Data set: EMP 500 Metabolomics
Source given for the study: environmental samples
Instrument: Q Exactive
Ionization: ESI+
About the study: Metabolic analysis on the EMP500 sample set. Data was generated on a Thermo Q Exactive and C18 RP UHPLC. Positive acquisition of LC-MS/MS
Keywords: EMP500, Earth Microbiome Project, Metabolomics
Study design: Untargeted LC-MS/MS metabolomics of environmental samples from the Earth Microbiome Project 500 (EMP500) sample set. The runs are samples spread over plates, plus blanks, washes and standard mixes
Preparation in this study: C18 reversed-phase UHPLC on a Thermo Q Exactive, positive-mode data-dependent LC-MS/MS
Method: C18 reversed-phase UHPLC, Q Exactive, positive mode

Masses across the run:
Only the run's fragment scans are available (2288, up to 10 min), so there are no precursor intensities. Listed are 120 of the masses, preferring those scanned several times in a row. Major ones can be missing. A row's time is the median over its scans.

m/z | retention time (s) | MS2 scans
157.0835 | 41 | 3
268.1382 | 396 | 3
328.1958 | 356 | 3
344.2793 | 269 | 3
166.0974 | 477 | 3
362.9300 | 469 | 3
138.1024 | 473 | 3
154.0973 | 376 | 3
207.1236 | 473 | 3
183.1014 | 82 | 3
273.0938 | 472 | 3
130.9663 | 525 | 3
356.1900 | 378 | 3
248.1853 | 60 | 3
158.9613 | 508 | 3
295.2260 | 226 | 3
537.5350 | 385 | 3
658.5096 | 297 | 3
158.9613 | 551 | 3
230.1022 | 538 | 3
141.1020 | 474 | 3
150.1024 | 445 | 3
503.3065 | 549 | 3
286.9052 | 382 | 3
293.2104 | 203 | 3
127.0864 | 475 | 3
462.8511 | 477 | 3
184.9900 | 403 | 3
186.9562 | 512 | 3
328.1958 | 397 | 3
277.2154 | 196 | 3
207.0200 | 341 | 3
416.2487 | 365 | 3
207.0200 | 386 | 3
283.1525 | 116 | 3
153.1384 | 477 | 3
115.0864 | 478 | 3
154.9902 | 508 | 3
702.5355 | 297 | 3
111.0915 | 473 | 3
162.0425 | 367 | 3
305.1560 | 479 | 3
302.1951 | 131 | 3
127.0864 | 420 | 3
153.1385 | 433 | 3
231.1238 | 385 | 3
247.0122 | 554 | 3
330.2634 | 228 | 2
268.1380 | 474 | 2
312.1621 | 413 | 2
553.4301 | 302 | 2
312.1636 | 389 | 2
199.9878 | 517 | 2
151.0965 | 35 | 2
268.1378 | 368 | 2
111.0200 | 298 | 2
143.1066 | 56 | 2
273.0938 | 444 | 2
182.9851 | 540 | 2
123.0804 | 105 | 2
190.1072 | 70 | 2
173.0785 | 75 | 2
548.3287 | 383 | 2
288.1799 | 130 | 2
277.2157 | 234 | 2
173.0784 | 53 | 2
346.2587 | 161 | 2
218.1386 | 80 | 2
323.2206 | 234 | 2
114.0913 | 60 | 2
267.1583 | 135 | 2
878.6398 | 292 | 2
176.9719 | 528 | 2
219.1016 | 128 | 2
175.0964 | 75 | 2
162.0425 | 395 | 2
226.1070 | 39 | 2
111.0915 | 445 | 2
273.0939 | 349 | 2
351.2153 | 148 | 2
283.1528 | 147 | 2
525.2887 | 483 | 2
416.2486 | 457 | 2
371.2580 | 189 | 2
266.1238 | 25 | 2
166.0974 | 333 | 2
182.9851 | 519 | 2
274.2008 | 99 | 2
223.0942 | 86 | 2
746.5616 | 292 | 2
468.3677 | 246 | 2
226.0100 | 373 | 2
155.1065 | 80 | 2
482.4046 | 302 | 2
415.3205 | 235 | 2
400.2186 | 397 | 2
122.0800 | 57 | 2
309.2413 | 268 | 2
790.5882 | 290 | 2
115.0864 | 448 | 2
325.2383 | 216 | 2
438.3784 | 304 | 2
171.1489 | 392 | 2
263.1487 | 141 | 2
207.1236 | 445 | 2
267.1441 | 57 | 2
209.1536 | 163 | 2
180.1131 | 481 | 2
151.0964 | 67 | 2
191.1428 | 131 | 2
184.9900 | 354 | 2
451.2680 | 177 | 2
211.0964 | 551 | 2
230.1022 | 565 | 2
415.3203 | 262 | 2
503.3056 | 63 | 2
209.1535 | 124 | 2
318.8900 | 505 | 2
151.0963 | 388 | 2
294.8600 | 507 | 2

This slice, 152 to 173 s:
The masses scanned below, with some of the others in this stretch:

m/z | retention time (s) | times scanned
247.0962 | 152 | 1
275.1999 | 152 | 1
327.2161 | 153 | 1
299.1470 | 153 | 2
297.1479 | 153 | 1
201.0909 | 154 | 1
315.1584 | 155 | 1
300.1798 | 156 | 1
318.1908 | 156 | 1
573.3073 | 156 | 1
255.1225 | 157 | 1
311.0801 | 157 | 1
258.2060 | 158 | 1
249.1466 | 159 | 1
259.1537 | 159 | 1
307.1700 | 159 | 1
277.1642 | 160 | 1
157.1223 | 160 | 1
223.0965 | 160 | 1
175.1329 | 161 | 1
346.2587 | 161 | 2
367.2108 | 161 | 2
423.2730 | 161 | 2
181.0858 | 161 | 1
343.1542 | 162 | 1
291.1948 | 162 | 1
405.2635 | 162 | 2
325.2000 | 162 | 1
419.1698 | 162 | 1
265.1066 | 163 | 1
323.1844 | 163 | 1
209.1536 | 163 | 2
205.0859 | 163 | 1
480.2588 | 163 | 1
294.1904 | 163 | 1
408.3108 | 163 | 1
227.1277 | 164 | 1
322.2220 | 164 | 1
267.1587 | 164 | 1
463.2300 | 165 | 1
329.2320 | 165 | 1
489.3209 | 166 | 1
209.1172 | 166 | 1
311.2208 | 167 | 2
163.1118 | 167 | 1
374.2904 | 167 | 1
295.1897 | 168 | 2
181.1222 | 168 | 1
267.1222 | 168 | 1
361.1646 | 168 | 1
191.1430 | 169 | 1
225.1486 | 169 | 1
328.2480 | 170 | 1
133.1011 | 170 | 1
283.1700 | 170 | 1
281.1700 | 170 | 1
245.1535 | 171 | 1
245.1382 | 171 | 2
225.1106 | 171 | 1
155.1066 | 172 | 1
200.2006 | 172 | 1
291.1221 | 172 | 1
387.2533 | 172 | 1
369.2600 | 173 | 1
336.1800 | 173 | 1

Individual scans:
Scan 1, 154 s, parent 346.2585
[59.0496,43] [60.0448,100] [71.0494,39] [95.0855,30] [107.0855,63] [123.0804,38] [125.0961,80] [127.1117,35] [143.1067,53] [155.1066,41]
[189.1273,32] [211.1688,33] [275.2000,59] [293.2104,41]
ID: Best ion formula, uncertain: C18H36NO5+.
Assigned peaks:
  59.0496 = C3H7O+
  71.0494 = C4H7O+
  95.0855 = C7H11+
  107.0855 = C8H11+
  123.0804 = C8H11O+
  125.0961 = C8H13O+
  127.1117 = C8H15O+
  143.1067 = C8H15O2+
  155.1066 = C9H15O2+
  189.1273 = C13H17O+
  211.1688 = C13H23O2+
  275.2000 = C18H27O2+
  293.2104 = C18H29O3+ loss of 2 H2O + NH3

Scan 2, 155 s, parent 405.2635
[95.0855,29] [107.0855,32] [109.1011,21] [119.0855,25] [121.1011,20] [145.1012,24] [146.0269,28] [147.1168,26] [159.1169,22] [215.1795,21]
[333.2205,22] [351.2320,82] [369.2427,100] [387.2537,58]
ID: Composition C24H37O5+; not identified further.
Assigned peaks:
  95.0855 = C7H11+
  107.0855 = C8H11+
  109.1011 = C8H13+
  119.0855 = C9H11+
  121.1011 = C9H13+
  145.1012 = C11H13+
  147.1168 = C11H15+
  159.1169 = C12H15+
  215.1795 = C16H23+
  333.2205 = C24H29O+
  351.2320 = C24H31O2+ loss of 3 H2O
  369.2427 = C24H33O3+ loss of 2 H2O
  387.2537 = C24H35O4+ loss of H2O

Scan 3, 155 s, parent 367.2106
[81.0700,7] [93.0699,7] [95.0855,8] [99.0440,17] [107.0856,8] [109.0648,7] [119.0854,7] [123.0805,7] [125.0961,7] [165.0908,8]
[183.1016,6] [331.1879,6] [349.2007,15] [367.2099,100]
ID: Composition C20H31O6+; not identified further.
Assigned peaks:
  81.0700 = C6H9+
  93.0699 = C7H9+
  95.0855 = C7H11+
  99.0440 = C5H7O2+
  107.0856 = C8H11+
  109.0648 = C7H9O+
  119.0854 = C9H11+
  123.0805 = C8H11O+
  125.0961 = C8H13O+
  165.0908 = C10H13O2+
  183.1016 = C10H15O3+
  349.2007 = C20H29O5+ loss of H2O
  367.2099 = precursor

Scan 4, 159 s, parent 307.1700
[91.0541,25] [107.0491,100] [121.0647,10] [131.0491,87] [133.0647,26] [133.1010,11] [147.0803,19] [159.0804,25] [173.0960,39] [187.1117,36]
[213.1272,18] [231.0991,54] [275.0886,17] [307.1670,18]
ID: Composition C21H23O2+; not identified further.
Assigned peaks:
  91.0541 = C7H7+
  107.0491 = C7H7O+
  121.0647 = C8H9O+
  131.0491 = C9H7O+
  133.0647 = C9H9O+
  133.1010 = C10H13+
  147.0803 = C10H11O+
  159.0804 = C11H11O+
  173.0960 = C12H13O+
  187.1117 = C13H15O+
  213.1272 = C15H17O+ loss of C6H6O
  307.1670 = precursor

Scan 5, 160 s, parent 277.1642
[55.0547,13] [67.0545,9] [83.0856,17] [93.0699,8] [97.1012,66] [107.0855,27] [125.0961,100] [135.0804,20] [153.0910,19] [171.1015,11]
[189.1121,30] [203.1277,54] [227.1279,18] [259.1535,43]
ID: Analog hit: Azelaic acid | O=C(O)CCCCCCCC(=O)O | [M+H]+ | delta +88.0524 | +C4H8O2. That gives C13H24O6 ([M+H]+). The scaffold is a hypothesis.
Assigned peaks:
  55.0547 = C4H7+
  67.0545 = C5H7+
  83.0856 = C6H11+
  93.0699 = C7H9+
  97.1012 = C7H13+
  107.0855 = C8H11+
  125.0961 = C8H13O+
  135.0804 = C9H11O+
  171.1015 = C9H15O3+
  189.1121 = C9H17O4+ loss of C4H8O2
  259.1535 = C13H23O5+ loss of H2O

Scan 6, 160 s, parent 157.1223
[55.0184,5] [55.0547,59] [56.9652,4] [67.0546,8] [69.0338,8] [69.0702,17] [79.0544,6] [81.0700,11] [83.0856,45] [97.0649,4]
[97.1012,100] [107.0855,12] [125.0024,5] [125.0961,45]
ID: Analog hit: Azelaic acid | O=C(O)CCCCCCCC(=O)O | [M+H]+ | delta -31.9898 | -O2. Ion C9H17O2+, neutral C9H16O2. Reads as two oxygens fewer. The formula is firmer than the structure.
Assigned peaks:
  55.0184 = C3H3O+
  55.0547 = C4H7+
  67.0546 = C5H7+ loss of C4H10O2
  69.0338 = C4H5O+ loss of C5H12O
  69.0702 = C5H9+ loss of C4H8O2
  79.0544 = C6H7+
  81.0700 = C6H9+ loss of C3H8O2
  83.0856 = C6H11+ loss of C3H6O2
  97.1012 = C7H13+ loss of C2H4O2
  107.0855 = C8H11+
  125.0961 = C8H13O+ loss of CH4O

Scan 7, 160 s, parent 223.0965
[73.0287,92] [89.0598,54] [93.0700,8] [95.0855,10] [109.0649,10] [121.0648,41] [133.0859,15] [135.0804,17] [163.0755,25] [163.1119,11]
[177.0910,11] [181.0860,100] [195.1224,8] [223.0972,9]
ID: Composition C12H15O4+; not identified further.
Assigned peaks:
  73.0287 = C3H5O2+
  89.0598 = C4H9O2+
  93.0700 = C7H9+
  95.0855 = C7H11+
  109.0649 = C7H9O+
  121.0648 = C8H9O+
  135.0804 = C9H11O+ loss of C3H4O3
  163.0755 = C10H11O2+ loss of C2H4O2
  177.0910 = C11H13O2+ loss of CH2O2
  181.0860 = C10H13O3+ loss of C2H2O
  223.0972 = precursor

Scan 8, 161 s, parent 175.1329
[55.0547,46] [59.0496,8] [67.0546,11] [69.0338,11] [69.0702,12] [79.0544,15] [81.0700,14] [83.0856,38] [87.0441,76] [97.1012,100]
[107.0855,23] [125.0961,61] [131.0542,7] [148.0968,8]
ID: C9H19O3+; most likely C9H18O3 as [M+H]+. No structure assigned.
Assigned peaks:
  55.0547 = C4H7+
  59.0496 = C3H7O+
  67.0546 = C5H7+
  69.0338 = C4H5O+
  69.0702 = C5H9+
  79.0544 = C6H7+
  81.0700 = C6H9+
  83.0856 = C6H11+ loss of C3H8O3
  87.0441 = C4H7O2+ loss of C5H12O
  97.1012 = C7H13+ loss of C2H6O3
  107.0855 = C8H11+
  125.0961 = C8H13O+

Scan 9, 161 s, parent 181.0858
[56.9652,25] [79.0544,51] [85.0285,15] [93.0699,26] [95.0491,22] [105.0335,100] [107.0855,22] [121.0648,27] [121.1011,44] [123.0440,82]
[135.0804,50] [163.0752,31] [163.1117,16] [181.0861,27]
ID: Composition C10H13O3+; not identified further.
Assigned peaks:
  79.0544 = C6H7+
  85.0285 = C4H5O2+ loss of C6H8O
  93.0699 = C7H9+ loss of C3H4O3
  95.0491 = C6H7O+ loss of C4H6O2
  105.0335 = C7H5O+ loss of C3H8O2
  107.0855 = C8H11+ loss of C2H2O3
  121.0648 = C8H9O+ loss of C2H4O2
  123.0440 = C7H7O2+ loss of C3H6O
  135.0804 = C9H11O+ loss of CH2O2
  163.0752 = C10H11O2+ loss of H2O
  181.0861 = precursor

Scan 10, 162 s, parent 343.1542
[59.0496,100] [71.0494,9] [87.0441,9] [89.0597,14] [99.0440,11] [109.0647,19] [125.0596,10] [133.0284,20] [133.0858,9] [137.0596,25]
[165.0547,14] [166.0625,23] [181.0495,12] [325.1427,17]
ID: Best ion formula, uncertain: C20H23O5+.
Assigned peaks:
  59.0496 = C3H7O+
  71.0494 = C4H7O+
  87.0441 = C4H7O2+
  99.0440 = C5H7O2+
  109.0647 = C7H9O+
  125.0596 = C7H9O2+
  133.0284 = C8H5O2+
  137.0596 = C8H9O2+
  165.0547 = C9H9O3+
  166.0625 = C9H10O3+•
  181.0495 = C9H9O4+
  325.1427 = C20H21O4+ loss of H2O

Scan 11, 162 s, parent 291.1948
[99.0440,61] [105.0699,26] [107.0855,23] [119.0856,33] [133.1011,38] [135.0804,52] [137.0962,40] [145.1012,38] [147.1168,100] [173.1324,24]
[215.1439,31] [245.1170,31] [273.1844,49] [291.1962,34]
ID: C18H27O3+; most likely C18H26O3 as [M+H]+. No structure assigned.
Assigned peaks:
  99.0440 = C5H7O2+
  105.0699 = C8H9+
  107.0855 = C8H11+
  119.0856 = C9H11+
  133.1011 = C10H13+
  135.0804 = C9H11O+
  137.0962 = C9H13O+
  145.1012 = C11H13+
  147.1168 = C11H15+
  173.1324 = C13H17+
  215.1439 = C15H19O+ loss of C3H8O2
  273.1844 = C18H25O2+ loss of H2O
  291.1962 = precursor

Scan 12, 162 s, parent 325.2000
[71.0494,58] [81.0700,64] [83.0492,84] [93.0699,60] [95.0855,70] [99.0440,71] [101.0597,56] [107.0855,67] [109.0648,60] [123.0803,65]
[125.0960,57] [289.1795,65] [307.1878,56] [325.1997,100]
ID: Composition C18H29O5+; not identified further.
Assigned peaks:
  71.0494 = C4H7O+
  81.0700 = C6H9+
  83.0492 = C5H7O+
  93.0699 = C7H9+
  95.0855 = C7H11+
  99.0440 = C5H7O2+
  101.0597 = C5H9O2+
  107.0855 = C8H11+
  109.0648 = C7H9O+
  123.0803 = C8H11O+
  125.0960 = C8H13O+
  289.1795 = C18H25O3+ loss of 2 H2O
  325.1997 = precursor

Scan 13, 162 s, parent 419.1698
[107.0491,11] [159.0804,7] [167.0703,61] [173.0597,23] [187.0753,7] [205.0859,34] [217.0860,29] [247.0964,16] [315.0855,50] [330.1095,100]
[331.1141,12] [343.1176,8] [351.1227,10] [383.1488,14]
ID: Level 3: C22H26O8 | [M+H]+ | syringaresinol or isomer | c1(OC)cc(C2OCC3C(c4cc(OC)c(O)c(OC)c4)OCC23)cc(OC)c1O.
Assigned peaks:
  107.0491 = C7H7O+
  167.0703 = C9H11O3+
  173.0597 = C11H9O2+
  187.0753 = C12H11O2+
  205.0859 = C12H13O3+
  217.0860 = C13H13O3+
  247.0964 = C14H15O4+
  315.0855 = C17H15O6+
  330.1095 = C18H18O6+•
  343.1176 = C19H19O6+ loss of C3H8O2
  351.1227 = C21H19O5+

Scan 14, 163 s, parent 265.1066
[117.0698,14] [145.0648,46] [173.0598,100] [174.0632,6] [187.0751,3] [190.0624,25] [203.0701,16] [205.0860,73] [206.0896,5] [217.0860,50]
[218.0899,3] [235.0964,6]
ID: Composition C14H17O5+; not identified further.
Assigned peaks:
  117.0698 = C9H9+
  145.0648 = C10H9O+
  173.0598 = C11H9O2+ loss of C3H8O3
  190.0624 = C11H10O3+•
  203.0701 = C12H11O3+ loss of C2H6O2
  205.0860 = C12H13O3+ loss of C2H4O2
  217.0860 = C13H13O3+ loss of CH4O2
  235.0964 = C13H15O4+ loss of CH2O

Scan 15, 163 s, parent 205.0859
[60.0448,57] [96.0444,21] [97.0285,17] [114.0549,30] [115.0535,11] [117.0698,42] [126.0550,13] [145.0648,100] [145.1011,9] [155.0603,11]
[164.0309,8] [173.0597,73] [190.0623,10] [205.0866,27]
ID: Composition C12H13O3+; not identified further.
Assigned peaks:
  97.0285 = C5H5O2+
  115.0535 = C9H7+ loss of C3H6O3
  117.0698 = C9H9+ loss of C3H4O3
  145.0648 = C10H9O+ loss of C2H4O2
  173.0597 = C11H9O2+ loss of CH4O
  190.0623 = C11H10O3+•
  205.0866 = precursor

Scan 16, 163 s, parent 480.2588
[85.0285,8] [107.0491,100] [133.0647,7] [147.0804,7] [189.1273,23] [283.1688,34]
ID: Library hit: 2-[1,7-bis(4-hydroxyphenyl)heptan-3-yloxy]-6-(hydroxymethyl)oxane-3,4,5-triol; C25H34O8; [M+NH4]+; C(CCC(CCc1ccc(O)cc1)OC1OC(CO)C(O)C(O)C1O)Cc1ccc(O)cc1. No standard was run, so an isomer is possible.
Assigned peaks:
  85.0285 = C4H5O2+
  107.0491 = C7H7O+
  133.0647 = C9H9O+
  147.0804 = C10H11O+
  189.1273 = C13H17O+
  283.1688 = C19H23O2+

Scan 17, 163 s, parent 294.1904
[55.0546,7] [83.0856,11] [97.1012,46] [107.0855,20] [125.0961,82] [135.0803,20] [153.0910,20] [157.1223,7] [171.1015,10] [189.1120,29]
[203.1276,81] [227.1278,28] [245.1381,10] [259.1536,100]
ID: Appears at about the same time as scan 5, and together they fit one molecule, C13H24O6, as [M+H]+ there and [M+NH4]+ here. That would make the ion C13H28NO6+.
Structure candidates for C13H24O6 [M+NH4]+, most likely first:
  9-O-(2,3-dihydroxypropyl) 1-O-methyl nonanedioate, COC(=O)CCCCCCCC(=O)OCC(O)CO (in silico), p=9%
  COC(=O)CCCCCCCC(=O)OC(CO)CO (in silico), p=3%
  something else, p=88%
Assigned peaks:
  55.0546 = C4H7+
  83.0856 = C6H11+
  97.1012 = C7H13+
  107.0855 = C8H11+
  125.0961 = C8H13O+
  135.0803 = C9H11O+
  153.0910 = C9H13O2+
  157.1223 = C9H17O2+
  189.1120 = C9H17O4+
  203.1276 = C10H19O4+ loss of C3H9NO2
  227.1278 = C12H19O4+
  245.1381 = C12H21O5+
  259.1536 = C13H23O5+ loss of H2O + NH3

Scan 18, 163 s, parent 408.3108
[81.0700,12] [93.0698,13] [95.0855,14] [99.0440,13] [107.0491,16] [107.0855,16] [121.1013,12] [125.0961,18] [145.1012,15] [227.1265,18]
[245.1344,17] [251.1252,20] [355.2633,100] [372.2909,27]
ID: Composition C24H42NO4+; not identified further.
Assigned peaks:
  81.0700 = C6H9+
  93.0698 = C7H9+
  95.0855 = C7H11+
  99.0440 = C5H7O2+
  107.0491 = C7H7O+
  107.0855 = C8H11+
  121.1013 = C9H13+
  125.0961 = C8H13O+
  145.1012 = C11H13+
  355.2633 = C24H35O2+ loss of 2 H2O + NH3
  372.2909 = C24H38NO2+ loss of 2 H2O

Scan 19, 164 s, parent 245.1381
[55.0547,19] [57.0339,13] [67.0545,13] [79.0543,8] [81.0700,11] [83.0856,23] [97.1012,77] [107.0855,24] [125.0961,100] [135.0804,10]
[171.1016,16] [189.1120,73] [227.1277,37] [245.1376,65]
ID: Composition C12H21O5+; not identified further.
Assigned peaks:
  55.0547 = C4H7+
  57.0339 = C3H5O+
  67.0545 = C5H7+
  79.0543 = C6H7+
  81.0700 = C6H9+
  83.0856 = C6H11+
  97.1012 = C7H13+
  107.0855 = C8H11+
  125.0961 = C8H13O+
  135.0804 = C9H11O+
  171.1016 = C9H15O3+ loss of C3H6O2
  189.1120 = C9H17O4+ loss of C3H4O
  227.1277 = C12H19O4+ loss of H2O
  245.1376 = precursor

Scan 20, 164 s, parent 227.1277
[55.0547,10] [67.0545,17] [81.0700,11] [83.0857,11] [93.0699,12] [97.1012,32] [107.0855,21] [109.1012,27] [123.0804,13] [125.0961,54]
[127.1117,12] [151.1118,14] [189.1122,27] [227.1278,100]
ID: Composition C12H19O4+; not identified further.
Assigned peaks:
  55.0547 = C4H7+
  67.0545 = C5H7+
  81.0700 = C6H9+
  83.0857 = C6H11+
  93.0699 = C7H9+
  97.1012 = C7H13+
  107.0855 = C8H11+
  109.1012 = C8H13+
  123.0804 = C8H11O+
  125.0961 = C8H13O+
  127.1117 = C8H15O+
  151.1118 = C10H15O+ loss of C2H4O3
  189.1122 = C9H17O4+ loss of C3H2
  227.1278 = precursor

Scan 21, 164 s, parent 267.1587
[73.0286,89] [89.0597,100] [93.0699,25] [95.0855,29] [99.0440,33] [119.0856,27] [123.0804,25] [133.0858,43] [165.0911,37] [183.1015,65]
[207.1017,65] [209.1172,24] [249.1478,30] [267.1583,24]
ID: Best ion formula, uncertain: C15H23O4+.
Assigned peaks:
  73.0286 = C3H5O2+
  93.0699 = C7H9+
  95.0855 = C7H11+
  99.0440 = C5H7O2+
  119.0856 = C9H11+
  123.0804 = C8H11O+
  165.0911 = C10H13O2+
  183.1015 = C10H15O3+ loss of C5H8O
  207.1017 = C12H15O3+ loss of C3H8O
  209.1172 = C12H17O3+ loss of C3H6O
  249.1478 = C15H21O3+ loss of H2O
  267.1583 = precursor

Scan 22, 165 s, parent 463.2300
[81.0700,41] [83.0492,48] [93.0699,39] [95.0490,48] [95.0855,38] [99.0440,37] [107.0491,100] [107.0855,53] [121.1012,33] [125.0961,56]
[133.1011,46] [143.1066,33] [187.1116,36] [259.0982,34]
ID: C25H35O8+; most likely C25H34O8 as [M+H]+. No structure assigned.
Assigned peaks:
  81.0700 = C6H9+
  83.0492 = C5H7O+
  93.0699 = C7H9+
  95.0490 = C6H7O+
  95.0855 = C7H11+
  99.0440 = C5H7O2+
  107.0491 = C7H7O+
  107.0855 = C8H11+
  121.1012 = C9H13+
  125.0961 = C8H13O+
  133.1011 = C10H13+
  143.1066 = C8H15O2+
  187.1116 = C13H15O+

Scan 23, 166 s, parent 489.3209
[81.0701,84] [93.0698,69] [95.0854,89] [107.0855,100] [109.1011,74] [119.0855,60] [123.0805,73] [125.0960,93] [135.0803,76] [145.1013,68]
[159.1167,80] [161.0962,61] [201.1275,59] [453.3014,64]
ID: Composition C29H45O6+; not identified further.
Assigned peaks:
  81.0701 = C6H9+
  93.0698 = C7H9+
  95.0854 = C7H11+
  107.0855 = C8H11+
  109.1011 = C8H13+
  119.0855 = C9H11+
  123.0805 = C8H11O+
  125.0960 = C8H13O+
  135.0803 = C9H11O+
  145.1013 = C11H13+
  159.1167 = C12H15+
  161.0962 = C11H13O+
  201.1275 = C14H17O+
  453.3014 = C29H41O4+ loss of 2 H2O

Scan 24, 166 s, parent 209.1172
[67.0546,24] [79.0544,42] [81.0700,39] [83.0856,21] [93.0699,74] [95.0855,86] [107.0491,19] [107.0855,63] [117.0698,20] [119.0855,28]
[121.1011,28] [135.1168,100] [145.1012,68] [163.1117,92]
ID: Composition C12H17O3+; not identified further.
Assigned peaks:
  67.0546 = C5H7+
  79.0544 = C6H7+
  81.0700 = C6H9+
  83.0856 = C6H11+
  93.0699 = C7H9+
  95.0855 = C7H11+
  107.0491 = C7H7O+
  107.0855 = C8H11+
  117.0698 = C9H9+ loss of C3H8O3
  119.0855 = C9H11+ loss of C3H6O3
  121.1011 = C9H13+ loss of C3H4O3
  135.1168 = C10H15+ loss of C2H2O3
  145.1012 = C11H13+ loss of CH2O2 + H2O
  163.1117 = C11H15O+ loss of CH2O2

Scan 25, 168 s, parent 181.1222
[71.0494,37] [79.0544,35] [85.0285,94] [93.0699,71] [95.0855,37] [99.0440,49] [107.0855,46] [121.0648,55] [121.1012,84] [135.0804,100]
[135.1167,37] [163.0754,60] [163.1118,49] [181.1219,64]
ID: Composition C11H17O2+; not identified further.
Assigned peaks:
  71.0494 = C4H7O+
  79.0544 = C6H7+
  85.0285 = C4H5O2+ loss of C7H12
  93.0699 = C7H9+ loss of C4H8O2
  95.0855 = C7H11+ loss of C4H6O2
  99.0440 = C5H7O2+ loss of C6H10
  107.0855 = C8H11+ loss of C3H6O2
  121.0648 = C8H9O+ loss of C3H8O
  121.1012 = C9H13+ loss of C2H4O2
  135.0804 = C9H11O+ loss of C2H6O
  135.1167 = C10H15+ loss of CH2O2
  163.1118 = C11H15O+ loss of H2O
  181.1219 = precursor

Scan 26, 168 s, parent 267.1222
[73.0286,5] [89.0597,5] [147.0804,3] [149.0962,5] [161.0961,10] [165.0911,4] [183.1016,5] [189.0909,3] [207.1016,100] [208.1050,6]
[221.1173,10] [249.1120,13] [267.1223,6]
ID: Composition C14H19O5+; not identified further.
Assigned peaks:
  73.0286 = C3H5O2+
  89.0597 = C4H9O2+
  149.0962 = C10H13O+
  161.0961 = C11H13O+
  165.0911 = C10H13O2+
  183.1016 = C10H15O3+ loss of C4H4O2
  207.1016 = C12H15O3+ loss of C2H4O2
  221.1173 = C13H17O3+ loss of CH2O2
  249.1120 = C14H17O4+ loss of H2O
  267.1223 = precursor

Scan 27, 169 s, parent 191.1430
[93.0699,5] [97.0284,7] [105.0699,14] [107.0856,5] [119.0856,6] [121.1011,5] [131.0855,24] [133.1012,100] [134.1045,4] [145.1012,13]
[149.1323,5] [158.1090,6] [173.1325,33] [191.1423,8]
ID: Composition C13H19O+; not identified further.
Assigned peaks:
  93.0699 = C7H9+ loss of C6H10O
  105.0699 = C8H9+ loss of C5H10O
  107.0856 = C8H11+ loss of C5H8O
  119.0856 = C9H11+ loss of C4H8O
  121.1011 = C9H13+ loss of C4H6O
  131.0855 = C10H11+ loss of C3H8O
  133.1012 = C10H13+ loss of C3H6O
  145.1012 = C11H13+ loss of C2H6O
  149.1323 = C11H17+ loss of C2H2O
  173.1325 = C13H17+ loss of H2O
  191.1423 = precursor

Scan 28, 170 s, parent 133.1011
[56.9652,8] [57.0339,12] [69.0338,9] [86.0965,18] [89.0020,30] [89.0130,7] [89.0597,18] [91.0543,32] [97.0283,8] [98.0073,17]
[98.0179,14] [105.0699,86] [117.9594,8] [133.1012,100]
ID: Precursor loses C2H4 to 105.0699, C3H6 to 91.0543. By mass alone: 105.0699 C8H9+, 91.0543 C7H7+. Possible markers: 91.0543 (benzyl or tropylium).

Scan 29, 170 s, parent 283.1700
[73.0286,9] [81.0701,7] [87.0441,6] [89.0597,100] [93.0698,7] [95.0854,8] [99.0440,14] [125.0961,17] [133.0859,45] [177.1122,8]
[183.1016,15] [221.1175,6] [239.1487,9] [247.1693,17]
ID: Composition C19H23O2+; not identified further. A better scan would help confirm this.
Assigned peaks:
  73.0286 = C3H5O2+
  81.0701 = C6H9+
  87.0441 = C4H7O2+
  93.0698 = C7H9+
  95.0854 = C7H11+
  99.0440 = C5H7O2+
  125.0961 = C8H13O+

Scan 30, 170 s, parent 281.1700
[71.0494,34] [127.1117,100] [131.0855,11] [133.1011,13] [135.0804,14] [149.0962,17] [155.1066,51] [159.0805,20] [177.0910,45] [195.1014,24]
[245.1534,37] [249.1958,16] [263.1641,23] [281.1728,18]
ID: By mass alone: 149.0962 C10H13O+, 133.1011 C10H13+, 131.0855 C10H11+, 127.1117 C8H15O+, 71.0494 C4H7O+. Tentative formulas, best first: C11H25N2O6+ 0.08.

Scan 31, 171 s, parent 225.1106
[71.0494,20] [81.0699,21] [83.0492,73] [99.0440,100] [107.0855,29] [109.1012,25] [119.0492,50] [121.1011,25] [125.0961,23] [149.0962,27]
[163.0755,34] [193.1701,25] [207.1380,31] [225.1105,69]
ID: By mass alone: 149.0962 C10H13O+, 125.0961 C8H13O+, 121.1011 C9H13+, 109.1012 C8H13+, 107.0855 C8H11+, 99.0440 C5H7O2+, 83.0492 C5H7O+, 81.0699 C6H9+, 71.0494 C4H7O+. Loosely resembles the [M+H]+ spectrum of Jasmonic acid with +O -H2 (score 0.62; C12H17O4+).

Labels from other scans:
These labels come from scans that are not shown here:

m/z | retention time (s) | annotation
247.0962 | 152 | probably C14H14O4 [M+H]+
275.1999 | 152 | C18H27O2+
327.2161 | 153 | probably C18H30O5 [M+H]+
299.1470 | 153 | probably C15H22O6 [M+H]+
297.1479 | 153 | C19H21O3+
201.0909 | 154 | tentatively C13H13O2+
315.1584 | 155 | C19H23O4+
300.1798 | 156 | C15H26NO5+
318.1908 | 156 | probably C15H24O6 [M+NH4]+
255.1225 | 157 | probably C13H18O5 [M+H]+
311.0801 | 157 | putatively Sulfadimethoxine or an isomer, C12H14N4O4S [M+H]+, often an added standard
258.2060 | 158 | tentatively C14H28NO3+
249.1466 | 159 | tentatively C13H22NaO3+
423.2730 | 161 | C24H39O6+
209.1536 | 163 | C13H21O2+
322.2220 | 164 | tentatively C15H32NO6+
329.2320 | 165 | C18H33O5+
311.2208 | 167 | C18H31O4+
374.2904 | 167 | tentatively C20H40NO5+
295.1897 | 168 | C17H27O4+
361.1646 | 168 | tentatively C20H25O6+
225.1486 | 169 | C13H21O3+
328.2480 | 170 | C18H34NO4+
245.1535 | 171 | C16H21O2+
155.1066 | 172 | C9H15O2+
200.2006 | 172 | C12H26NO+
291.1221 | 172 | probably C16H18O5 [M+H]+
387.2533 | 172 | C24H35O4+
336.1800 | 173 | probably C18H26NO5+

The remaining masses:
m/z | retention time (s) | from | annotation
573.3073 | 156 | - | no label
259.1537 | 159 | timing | probably [M+H-H2O]+ of the molecule that gives 277.1642 (C13H24O6)
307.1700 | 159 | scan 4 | C21H23O2+
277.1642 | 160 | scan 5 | probably C13H24O6 [M+H]+
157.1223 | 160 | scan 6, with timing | probably [M+H-H2O]+ of the molecule that gives 175.1329 (C9H18O3)
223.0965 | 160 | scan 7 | C12H15O4+
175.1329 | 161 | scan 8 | probably C9H18O3 [M+H]+
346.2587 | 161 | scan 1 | tentatively C18H36NO5+
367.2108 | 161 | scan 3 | C20H31O6+
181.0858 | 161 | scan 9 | C10H13O3+
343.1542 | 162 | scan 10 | tentatively C20H23O5+
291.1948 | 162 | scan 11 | probably C18H26O3 [M+H]+
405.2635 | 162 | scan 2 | C24H37O5+
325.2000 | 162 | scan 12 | C18H29O5+
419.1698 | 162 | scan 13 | tentatively syringaresinol or an isomer, C22H26O8 [M+H]+
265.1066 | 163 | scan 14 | C14H17O5+
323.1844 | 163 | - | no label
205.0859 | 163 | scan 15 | C12H13O3+
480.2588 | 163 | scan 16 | putatively 2-[1,7-bis(4-hydroxyphenyl)heptan-3-yloxy]-6-(hydroxymethyl)oxane-3,4,5-triol or an isomer, C25H34O8 [M+NH4]+
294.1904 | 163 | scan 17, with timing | probably [M+NH4]+ of the molecule that gives 277.1642 (C13H24O6)
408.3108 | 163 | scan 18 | C24H42NO4+
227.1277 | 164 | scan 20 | C12H19O4+
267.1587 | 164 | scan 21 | tentatively C15H23O4+
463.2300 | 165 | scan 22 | probably C25H34O8 [M+H]+
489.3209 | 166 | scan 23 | C29H45O6+
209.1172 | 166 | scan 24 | C12H17O3+
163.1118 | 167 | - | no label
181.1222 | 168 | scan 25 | C11H17O2+
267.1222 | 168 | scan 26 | C14H19O5+
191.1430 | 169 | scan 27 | C13H19O+
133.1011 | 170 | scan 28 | no label
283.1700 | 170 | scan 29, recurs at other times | probably C19H23O2+ (perhaps background, or a peak's tail)
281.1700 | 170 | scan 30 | no label
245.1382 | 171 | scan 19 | C12H21O5+
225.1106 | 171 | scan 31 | no label
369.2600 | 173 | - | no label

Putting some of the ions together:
- At 160 s, 3 masses probably come from one molecule, C13H24O6: 277.1642 [M+H]+, 294.1904 [M+NH4]+ and 259.1537 [M+H-H2O]+.
- At 161 s, 2 masses probably come from one molecule, C9H18O3: 175.1329 [M+H]+ and 157.1223 [M+H-H2O]+.